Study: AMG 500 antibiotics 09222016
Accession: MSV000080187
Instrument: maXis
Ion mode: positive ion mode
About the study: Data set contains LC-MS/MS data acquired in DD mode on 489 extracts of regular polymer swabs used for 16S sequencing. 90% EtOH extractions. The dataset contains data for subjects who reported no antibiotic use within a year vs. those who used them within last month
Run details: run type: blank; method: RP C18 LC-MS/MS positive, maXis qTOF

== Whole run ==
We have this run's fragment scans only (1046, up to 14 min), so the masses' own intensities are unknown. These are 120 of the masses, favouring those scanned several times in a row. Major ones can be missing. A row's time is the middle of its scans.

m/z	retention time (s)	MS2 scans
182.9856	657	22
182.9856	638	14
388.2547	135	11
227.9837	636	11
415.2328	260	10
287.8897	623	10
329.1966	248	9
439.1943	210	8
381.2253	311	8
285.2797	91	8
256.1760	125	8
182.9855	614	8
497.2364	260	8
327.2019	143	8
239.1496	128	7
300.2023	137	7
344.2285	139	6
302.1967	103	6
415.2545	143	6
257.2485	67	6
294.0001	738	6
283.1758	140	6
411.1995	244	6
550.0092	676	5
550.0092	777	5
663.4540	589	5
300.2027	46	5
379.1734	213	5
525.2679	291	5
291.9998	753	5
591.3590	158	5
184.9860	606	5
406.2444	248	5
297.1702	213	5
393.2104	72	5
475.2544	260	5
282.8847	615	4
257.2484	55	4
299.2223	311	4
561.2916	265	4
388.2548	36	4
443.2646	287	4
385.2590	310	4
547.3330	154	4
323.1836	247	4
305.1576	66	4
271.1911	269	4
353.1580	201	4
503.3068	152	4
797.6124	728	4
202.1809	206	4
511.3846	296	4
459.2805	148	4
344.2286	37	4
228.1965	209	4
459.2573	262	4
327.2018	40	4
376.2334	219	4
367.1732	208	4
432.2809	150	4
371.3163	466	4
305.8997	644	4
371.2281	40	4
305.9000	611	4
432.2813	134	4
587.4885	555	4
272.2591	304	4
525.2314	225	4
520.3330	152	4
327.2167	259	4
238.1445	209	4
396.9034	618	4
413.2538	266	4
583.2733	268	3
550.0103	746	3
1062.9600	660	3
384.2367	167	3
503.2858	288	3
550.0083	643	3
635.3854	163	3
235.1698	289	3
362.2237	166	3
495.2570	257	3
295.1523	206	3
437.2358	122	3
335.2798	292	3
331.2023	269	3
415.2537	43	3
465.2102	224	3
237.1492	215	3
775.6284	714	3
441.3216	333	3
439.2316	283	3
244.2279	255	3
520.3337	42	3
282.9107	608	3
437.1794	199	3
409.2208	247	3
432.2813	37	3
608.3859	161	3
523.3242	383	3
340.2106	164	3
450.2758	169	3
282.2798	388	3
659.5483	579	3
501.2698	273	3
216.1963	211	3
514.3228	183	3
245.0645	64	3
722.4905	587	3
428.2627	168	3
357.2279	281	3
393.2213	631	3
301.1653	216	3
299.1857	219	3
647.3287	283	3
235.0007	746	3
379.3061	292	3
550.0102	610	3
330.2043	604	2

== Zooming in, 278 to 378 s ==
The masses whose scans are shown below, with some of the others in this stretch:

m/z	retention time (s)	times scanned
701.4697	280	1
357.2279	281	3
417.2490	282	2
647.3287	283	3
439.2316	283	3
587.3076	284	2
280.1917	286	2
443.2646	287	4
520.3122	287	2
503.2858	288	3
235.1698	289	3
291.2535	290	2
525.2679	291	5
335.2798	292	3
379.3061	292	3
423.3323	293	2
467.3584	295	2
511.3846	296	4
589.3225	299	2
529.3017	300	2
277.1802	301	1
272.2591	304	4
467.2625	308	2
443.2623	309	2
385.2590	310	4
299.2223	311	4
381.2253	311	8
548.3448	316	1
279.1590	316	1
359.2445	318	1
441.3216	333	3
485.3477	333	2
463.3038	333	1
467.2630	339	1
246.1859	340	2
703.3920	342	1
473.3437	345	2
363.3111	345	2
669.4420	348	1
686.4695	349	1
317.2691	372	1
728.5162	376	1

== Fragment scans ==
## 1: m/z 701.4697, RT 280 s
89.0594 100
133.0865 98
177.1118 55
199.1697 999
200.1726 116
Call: Tentatively CCCCCCCCCC(=O)OCCOCCOCCOCCOCCOCCOCCOCCOCCOCCOCCOCCO or a related isomer (C34H68O14, [M+H]+). Confidence 0.52. Class: Fatty Acyls.
Peak formulas, by exact mass:
- 199.1697 C12H23O2+
- 177.1118 C8H17O4+
- 133.0865 C6H13O3+
- 89.0594 C4H9O2+
Chance of each structure for C34H68O14 [M+H]+:
- CCCCCCCCCC(=O)OCCOCCOCCOCCOCCOCCOCCOCCOCCOCCOCCOCCO: 0.44
- none of these: 0.56

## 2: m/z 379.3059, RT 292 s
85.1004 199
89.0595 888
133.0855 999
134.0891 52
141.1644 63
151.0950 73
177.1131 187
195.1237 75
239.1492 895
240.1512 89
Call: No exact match. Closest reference: Laureth-5, CCCCCCCCCCCCOCCOCCOCCOCCOCCO ([M+H]+ 407.3367), shifted by -28.0313 (-C2H4). Likely C20H42O6, observed as [M+H]+. Suggests C2H4 fewer (chain two carbons shorter).
Peak formulas, by exact mass:
- 239.1492 C10H23O6+ (loss of C10H20)
- 195.1237 C8H19O5+ (loss of C12H24O)
- 177.1131 C8H17O4+
- 141.1644 C10H21+
- 133.0855 C6H13O3+
- 89.0595 C4H9O2+
- 85.1004 C6H13+

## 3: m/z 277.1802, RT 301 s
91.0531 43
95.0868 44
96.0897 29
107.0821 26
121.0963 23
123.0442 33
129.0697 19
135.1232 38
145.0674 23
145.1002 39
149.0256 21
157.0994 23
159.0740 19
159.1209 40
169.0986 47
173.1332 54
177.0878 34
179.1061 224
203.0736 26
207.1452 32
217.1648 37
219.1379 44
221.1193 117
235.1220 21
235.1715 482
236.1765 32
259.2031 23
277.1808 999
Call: Best ion formula, uncertain: C17H25O3+. A better scan would help confirm this.

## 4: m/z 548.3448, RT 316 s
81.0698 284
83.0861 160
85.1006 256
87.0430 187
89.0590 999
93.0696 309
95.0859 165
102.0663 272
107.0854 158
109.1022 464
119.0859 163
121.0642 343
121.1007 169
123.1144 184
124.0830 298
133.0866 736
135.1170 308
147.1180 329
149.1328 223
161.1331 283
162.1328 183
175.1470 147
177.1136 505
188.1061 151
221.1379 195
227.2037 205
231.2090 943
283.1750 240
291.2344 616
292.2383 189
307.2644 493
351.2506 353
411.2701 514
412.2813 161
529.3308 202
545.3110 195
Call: By mass alone: 161.1331 C12H17+, 149.1328 C11H17+, 135.1170 C10H15+, 133.0866 C6H13O3+, 121.1007 C9H13+, 119.0859 C9H11+, 109.1022 C8H13+, 107.0854 C8H11+, 95.0859 C7H11+, 93.0696 C7H9+, 89.0590 C4H9O2+, 87.0430 C4H7O2+, 85.1006 C6H13+, 83.0861 C6H11+, 81.0698 C6H9+.

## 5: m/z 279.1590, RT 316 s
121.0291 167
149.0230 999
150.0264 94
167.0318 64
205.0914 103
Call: Likely formula C16H22O4 ([M+H]+, ion C16H23O4+). Confidence 0.91.
Peak formulas, by exact mass:
- 149.0230 C8H5O3+ (loss of C8H18O)
- 121.0291 C7H5O2+ (loss of C9H18O2)
Chance of each structure for C16H22O4 [M+H]+:
- Diisobutyl phthalate, CC(C)COC(=O)c1ccccc1C(=O)OCC(C)C: 0.13
- Dibutyl phthalate, CCCCOC(=O)c1ccccc1C(=O)OCCCC: 0.04
- none of these: 0.83

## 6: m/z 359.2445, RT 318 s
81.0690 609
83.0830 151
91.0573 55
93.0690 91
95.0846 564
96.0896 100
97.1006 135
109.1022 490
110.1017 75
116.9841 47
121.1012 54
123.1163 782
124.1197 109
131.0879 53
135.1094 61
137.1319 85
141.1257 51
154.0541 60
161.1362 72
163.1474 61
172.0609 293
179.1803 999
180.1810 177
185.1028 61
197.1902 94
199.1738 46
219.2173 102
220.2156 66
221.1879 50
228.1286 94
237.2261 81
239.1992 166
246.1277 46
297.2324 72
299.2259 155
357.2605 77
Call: Best ion formula, uncertain: C19H35O6+. Another ion of the same compound would help confirm this. Confidence 0.64.
Peak formulas, by exact mass:
- 239.1992 C15H27O2+ (loss of C4H8O4)
- 197.1902 C13H25O+ (loss of C6H10O5)
- 179.1803 C13H23+ (loss of C6H12O6)
- 163.1474 C12H19+ (loss of C7H16O6)
- 137.1319 C10H17+
- 123.1163 C9H15+
- 121.1012 C9H13+
- 97.1006 C7H13+
- 95.0846 C7H11+
- 93.0690 C7H9+
- 81.0690 C6H9+

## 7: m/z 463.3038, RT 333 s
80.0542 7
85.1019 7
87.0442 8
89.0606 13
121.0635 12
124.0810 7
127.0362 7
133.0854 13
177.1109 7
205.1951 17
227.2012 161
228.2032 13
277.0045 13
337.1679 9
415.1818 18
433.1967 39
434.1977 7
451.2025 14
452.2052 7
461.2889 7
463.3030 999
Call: Likely formula C25H44O6 ([M+Na]+, ion C25H44NaO6+). Another ion of the same compound would help confirm this. Confidence 0.92.
Peak formulas, by exact mass:
- 463.3030 C25H44NaO6+ precursor
- 227.2012 C14H27O2+
- 205.1951 C15H25+
- 127.0362 C4H8NaO3+
- 87.0442 C4H7O2+
- 85.1019 C6H13+

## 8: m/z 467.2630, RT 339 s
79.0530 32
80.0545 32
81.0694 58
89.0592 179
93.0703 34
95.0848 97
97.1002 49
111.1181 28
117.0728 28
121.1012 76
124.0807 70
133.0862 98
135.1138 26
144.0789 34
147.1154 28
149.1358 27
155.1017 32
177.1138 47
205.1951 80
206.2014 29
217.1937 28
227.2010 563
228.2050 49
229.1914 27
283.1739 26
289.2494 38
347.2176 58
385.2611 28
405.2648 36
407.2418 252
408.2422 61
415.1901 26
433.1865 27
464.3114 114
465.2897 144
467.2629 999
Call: Likely formula C23H40O8 ([M+Na]+, ion C23H40NaO8+). Confidence 0.90.
Peak formulas, by exact mass:
- 467.2629 C23H40NaO8+ precursor
- 347.2176 C19H32NaO4+ (loss of C4H8O4)
- 289.2494 C18H34NaO+ (loss of C5H6O7)
- 283.1739 C12H27O7+ (loss of C11H13NaO)
- 227.2010 C14H27O2+
- 205.1951 C15H25+
- 133.0862 C6H13O3+
- 121.1012 C9H13+
- 97.1002 C7H13+
- 95.0848 C7H11+
- 93.0703 C7H9+
- 89.0592 C4H9O2+
- 81.0694 C6H9+

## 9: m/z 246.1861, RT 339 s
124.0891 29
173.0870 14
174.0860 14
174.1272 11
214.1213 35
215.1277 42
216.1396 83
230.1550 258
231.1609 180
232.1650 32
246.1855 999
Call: Likely formula C16H23NO ([M+H]+, ion C16H24NO+). Confidence 0.92.
Peak formulas, by exact mass:
- 246.1855 C16H24NO+ precursor
- 231.1609 C15H21NO+•
- 230.1550 C15H20NO+ (loss of CH4)
- 216.1396 C14H18NO+ (loss of C2H6)
- 174.1272 C12H16N+ (loss of C4H8O)
Chance of each structure for C16H23NO [M+H]+:
- 5,7-ditert-butyl-2-methyl-1,3-benzoxazole, Cc1nc2cc(C(C)(C)C)cc(C(C)(C)C)c2o1: 0.33
- 6,8-ditert-butyl-2H-pyrano[2,3-c]pyridine, CC(C)(C)c1cc2c(c(C(C)(C)C)n1)OCC=C2: 0.04
- none of these: 0.63

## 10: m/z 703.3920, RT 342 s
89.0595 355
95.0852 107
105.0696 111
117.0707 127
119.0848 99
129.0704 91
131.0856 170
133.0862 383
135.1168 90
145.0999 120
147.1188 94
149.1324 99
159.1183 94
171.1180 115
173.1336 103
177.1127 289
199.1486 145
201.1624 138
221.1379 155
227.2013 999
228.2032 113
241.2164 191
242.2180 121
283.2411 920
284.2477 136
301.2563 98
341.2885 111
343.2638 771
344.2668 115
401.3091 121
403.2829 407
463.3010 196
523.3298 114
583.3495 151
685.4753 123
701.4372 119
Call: Precursor loses C6H12O6 to 523.3298. By mass alone: 173.1336 C13H17+, 171.1180 C13H15+, 149.1324 C11H17+, 135.1168 C10H15+, 133.0862 C6H13O3+, 131.0856 C10H11+, 129.0704 C10H9+, 119.0848 C9H11+, 117.0707 C9H9+, 105.0696 C8H9+, 95.0852 C7H11+, 89.0595 C4H9O2+.

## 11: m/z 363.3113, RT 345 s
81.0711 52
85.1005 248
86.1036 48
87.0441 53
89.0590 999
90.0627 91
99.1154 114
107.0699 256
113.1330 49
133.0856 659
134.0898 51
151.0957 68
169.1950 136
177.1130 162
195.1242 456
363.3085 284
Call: Tentatively 3,6,9,12-Tetraoxatetracosan-1-ol, CCCCCCCCCCCCOCCOCCOCCOCCO or a related isomer (C20H42O5, [M+H]+). Confidence 0.57.
Peak formulas, by exact mass:
- 363.3085 C20H43O5+ precursor
- 169.1950 C12H25+ (loss of C8H18O5)
- 151.0957 C6H15O4+
- 113.1330 C8H17+
- 107.0699 C4H11O3+
- 87.0441 C4H7O2+
- 85.1005 C6H13+
Chance of each structure for C20H42O5 [M+H]+:
- 3,6,9,12-Tetraoxatetracosan-1-ol, CCCCCCCCCCCCOCCOCCOCCOCCO: 0.40
- none of these: 0.60

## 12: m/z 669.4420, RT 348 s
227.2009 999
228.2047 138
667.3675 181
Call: Likely formula C33H64O13 ([M+H]+, ion C33H65O13+). Confidence 0.75.
Peak formulas, by exact mass:
- 227.2009 C14H27O2+
Chance of each structure for C33H64O13 [M+H]+:
- CCCCCCCCCCCC(=O)OCCOCCOCCOCCOCCOCCOCCOCCOCCOCCC(=O)O: 0.34
- CCCCCCCCCCCC(=O)OCCOCCOCCOCCOCCOCCOCCOCCOCCOCC(=O)OC: 0.23
- none of these: 0.43

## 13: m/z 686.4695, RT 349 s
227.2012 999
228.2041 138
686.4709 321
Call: Appears at about the same time as scan 12, and the two masses fit one molecule, C33H64O13, as [M+H]+ there and [M+NH4]+ here. That would make the ion C33H68NO13+.
Peak formulas, by exact mass:
- 686.4709 C33H68NO13+ precursor
- 227.2012 C14H27O2+

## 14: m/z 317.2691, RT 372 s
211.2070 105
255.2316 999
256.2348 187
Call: [M+H]+ of C18H36O4; probably 2-(2-hydroxyethoxy)ethyl tetradecanoate, CCCCCCCCCCCCCC(=O)OCCOCCO or a near isomer. Confidence 0.73.
Peak formulas, by exact mass:
- 255.2316 C16H31O2+ (loss of C2H6O2)
- 211.2070 C14H27O+ (loss of C4H10O3)

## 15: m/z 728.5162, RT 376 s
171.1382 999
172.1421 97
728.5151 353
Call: Likely formula C36H70O13 ([M+NH4]+, ion C36H74NO13+). Confidence 0.98.
Peak formulas, by exact mass:
- 728.5151 C36H74NO13+ precursor
- 171.1382 C10H19O2+
Chance of each structure for C36H70O13 [M+NH4]+:
- CCCCCCCC(=O)OCCOCCOCCOCCOCCOCCOCCOCCOCCOCCOC(=O)CCCCCCC: 0.45
- CCCCCCCC(=O)OCCOCCOCCOCCOCCOCCOCCOCCOCCOCCOC(=O)C(CC)CCCC: 0.15
- CCCCC(CC)C(=O)OCCOCCOCCOCCOCCOCCOCCOCCOCCOCCOC(=O)C(CC)CCCC: 0.04
- none of these: 0.36

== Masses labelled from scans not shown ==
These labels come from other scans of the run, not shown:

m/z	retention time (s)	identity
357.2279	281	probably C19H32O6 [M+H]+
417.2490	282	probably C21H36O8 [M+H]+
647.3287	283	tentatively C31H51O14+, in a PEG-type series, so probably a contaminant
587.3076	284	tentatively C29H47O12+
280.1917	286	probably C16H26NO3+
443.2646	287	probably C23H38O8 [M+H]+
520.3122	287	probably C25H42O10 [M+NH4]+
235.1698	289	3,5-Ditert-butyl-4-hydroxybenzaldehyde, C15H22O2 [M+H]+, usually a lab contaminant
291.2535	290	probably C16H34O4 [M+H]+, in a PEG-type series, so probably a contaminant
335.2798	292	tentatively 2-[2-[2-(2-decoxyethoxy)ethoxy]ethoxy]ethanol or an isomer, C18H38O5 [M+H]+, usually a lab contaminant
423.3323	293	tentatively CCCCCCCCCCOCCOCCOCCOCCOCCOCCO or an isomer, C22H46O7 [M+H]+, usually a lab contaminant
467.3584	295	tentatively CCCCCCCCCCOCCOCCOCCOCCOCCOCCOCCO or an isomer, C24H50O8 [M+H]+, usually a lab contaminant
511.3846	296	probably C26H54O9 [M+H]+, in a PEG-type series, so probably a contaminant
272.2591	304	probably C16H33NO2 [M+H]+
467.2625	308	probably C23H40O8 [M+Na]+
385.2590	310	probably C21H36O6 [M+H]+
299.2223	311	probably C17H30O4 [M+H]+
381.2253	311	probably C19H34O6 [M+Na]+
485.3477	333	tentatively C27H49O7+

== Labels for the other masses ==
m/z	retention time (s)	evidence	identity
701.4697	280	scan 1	tentatively CCCCCCCCCC(=O)OCCOCCOCCOCCOCCOCCOCCOCCOCCOCCOCCOCCO or an isomer, C34H68O14 [M+H]+, usually a lab contaminant
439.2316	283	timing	probably [M+Na]+ of the molecule that gives 417.2490 (C21H36O8)
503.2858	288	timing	probably [M+H]+ of the molecule that gives 520.3122 (C25H42O10)
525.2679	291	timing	probably [M+Na]+ of the molecule that gives 520.3122 (C25H42O10)
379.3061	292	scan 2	probably C20H42O6 [M+H]+, in a PEG-type series, so probably a contaminant
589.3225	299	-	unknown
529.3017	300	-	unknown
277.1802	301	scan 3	tentatively C17H25O3+
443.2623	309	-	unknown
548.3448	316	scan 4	unknown
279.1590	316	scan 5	probably C16H22O4 [M+H]+
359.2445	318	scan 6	tentatively C19H35O6+
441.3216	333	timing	probably [M+H]+ of the molecule that gives 463.3038 (C25H44O6)
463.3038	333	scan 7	probably C25H44O6 [M+Na]+
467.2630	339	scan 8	probably C23H40O8 [M+Na]+
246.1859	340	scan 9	probably C16H23NO [M+H]+
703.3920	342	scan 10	unknown
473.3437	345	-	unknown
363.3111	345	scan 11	tentatively 3,6,9,12-Tetraoxatetracosan-1-ol or an isomer, C20H42O5 [M+H]+, usually a lab contaminant
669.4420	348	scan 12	probably C33H64O13 [M+H]+
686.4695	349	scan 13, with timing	probably [M+NH4]+ of the molecule that gives 669.4420 (C33H64O13)
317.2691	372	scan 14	likely 2-(2-hydroxyethoxy)ethyl tetradecanoate or an isomer, C18H36O4 [M+H]+, usually a lab contaminant
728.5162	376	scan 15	probably C36H70O13 [M+NH4]+

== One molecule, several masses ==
- At 282 s, 2 masses probably come from one molecule, C21H36O8: 417.2490 [M+H]+ and 439.2316 [M+Na]+.
- At 287 s, 3 masses probably come from one molecule, C25H42O10: 520.3122 [M+NH4]+, 503.2858 [M+H]+ and 525.2679 [M+Na]+.
- At 333 s, 2 masses probably come from one molecule, C25H44O6: 463.3038 [M+Na]+ and 441.3216 [M+H]+.
- At 348 s, 2 masses probably come from one molecule, C33H64O13: 669.4420 [M+H]+ and 686.4695 [M+NH4]+.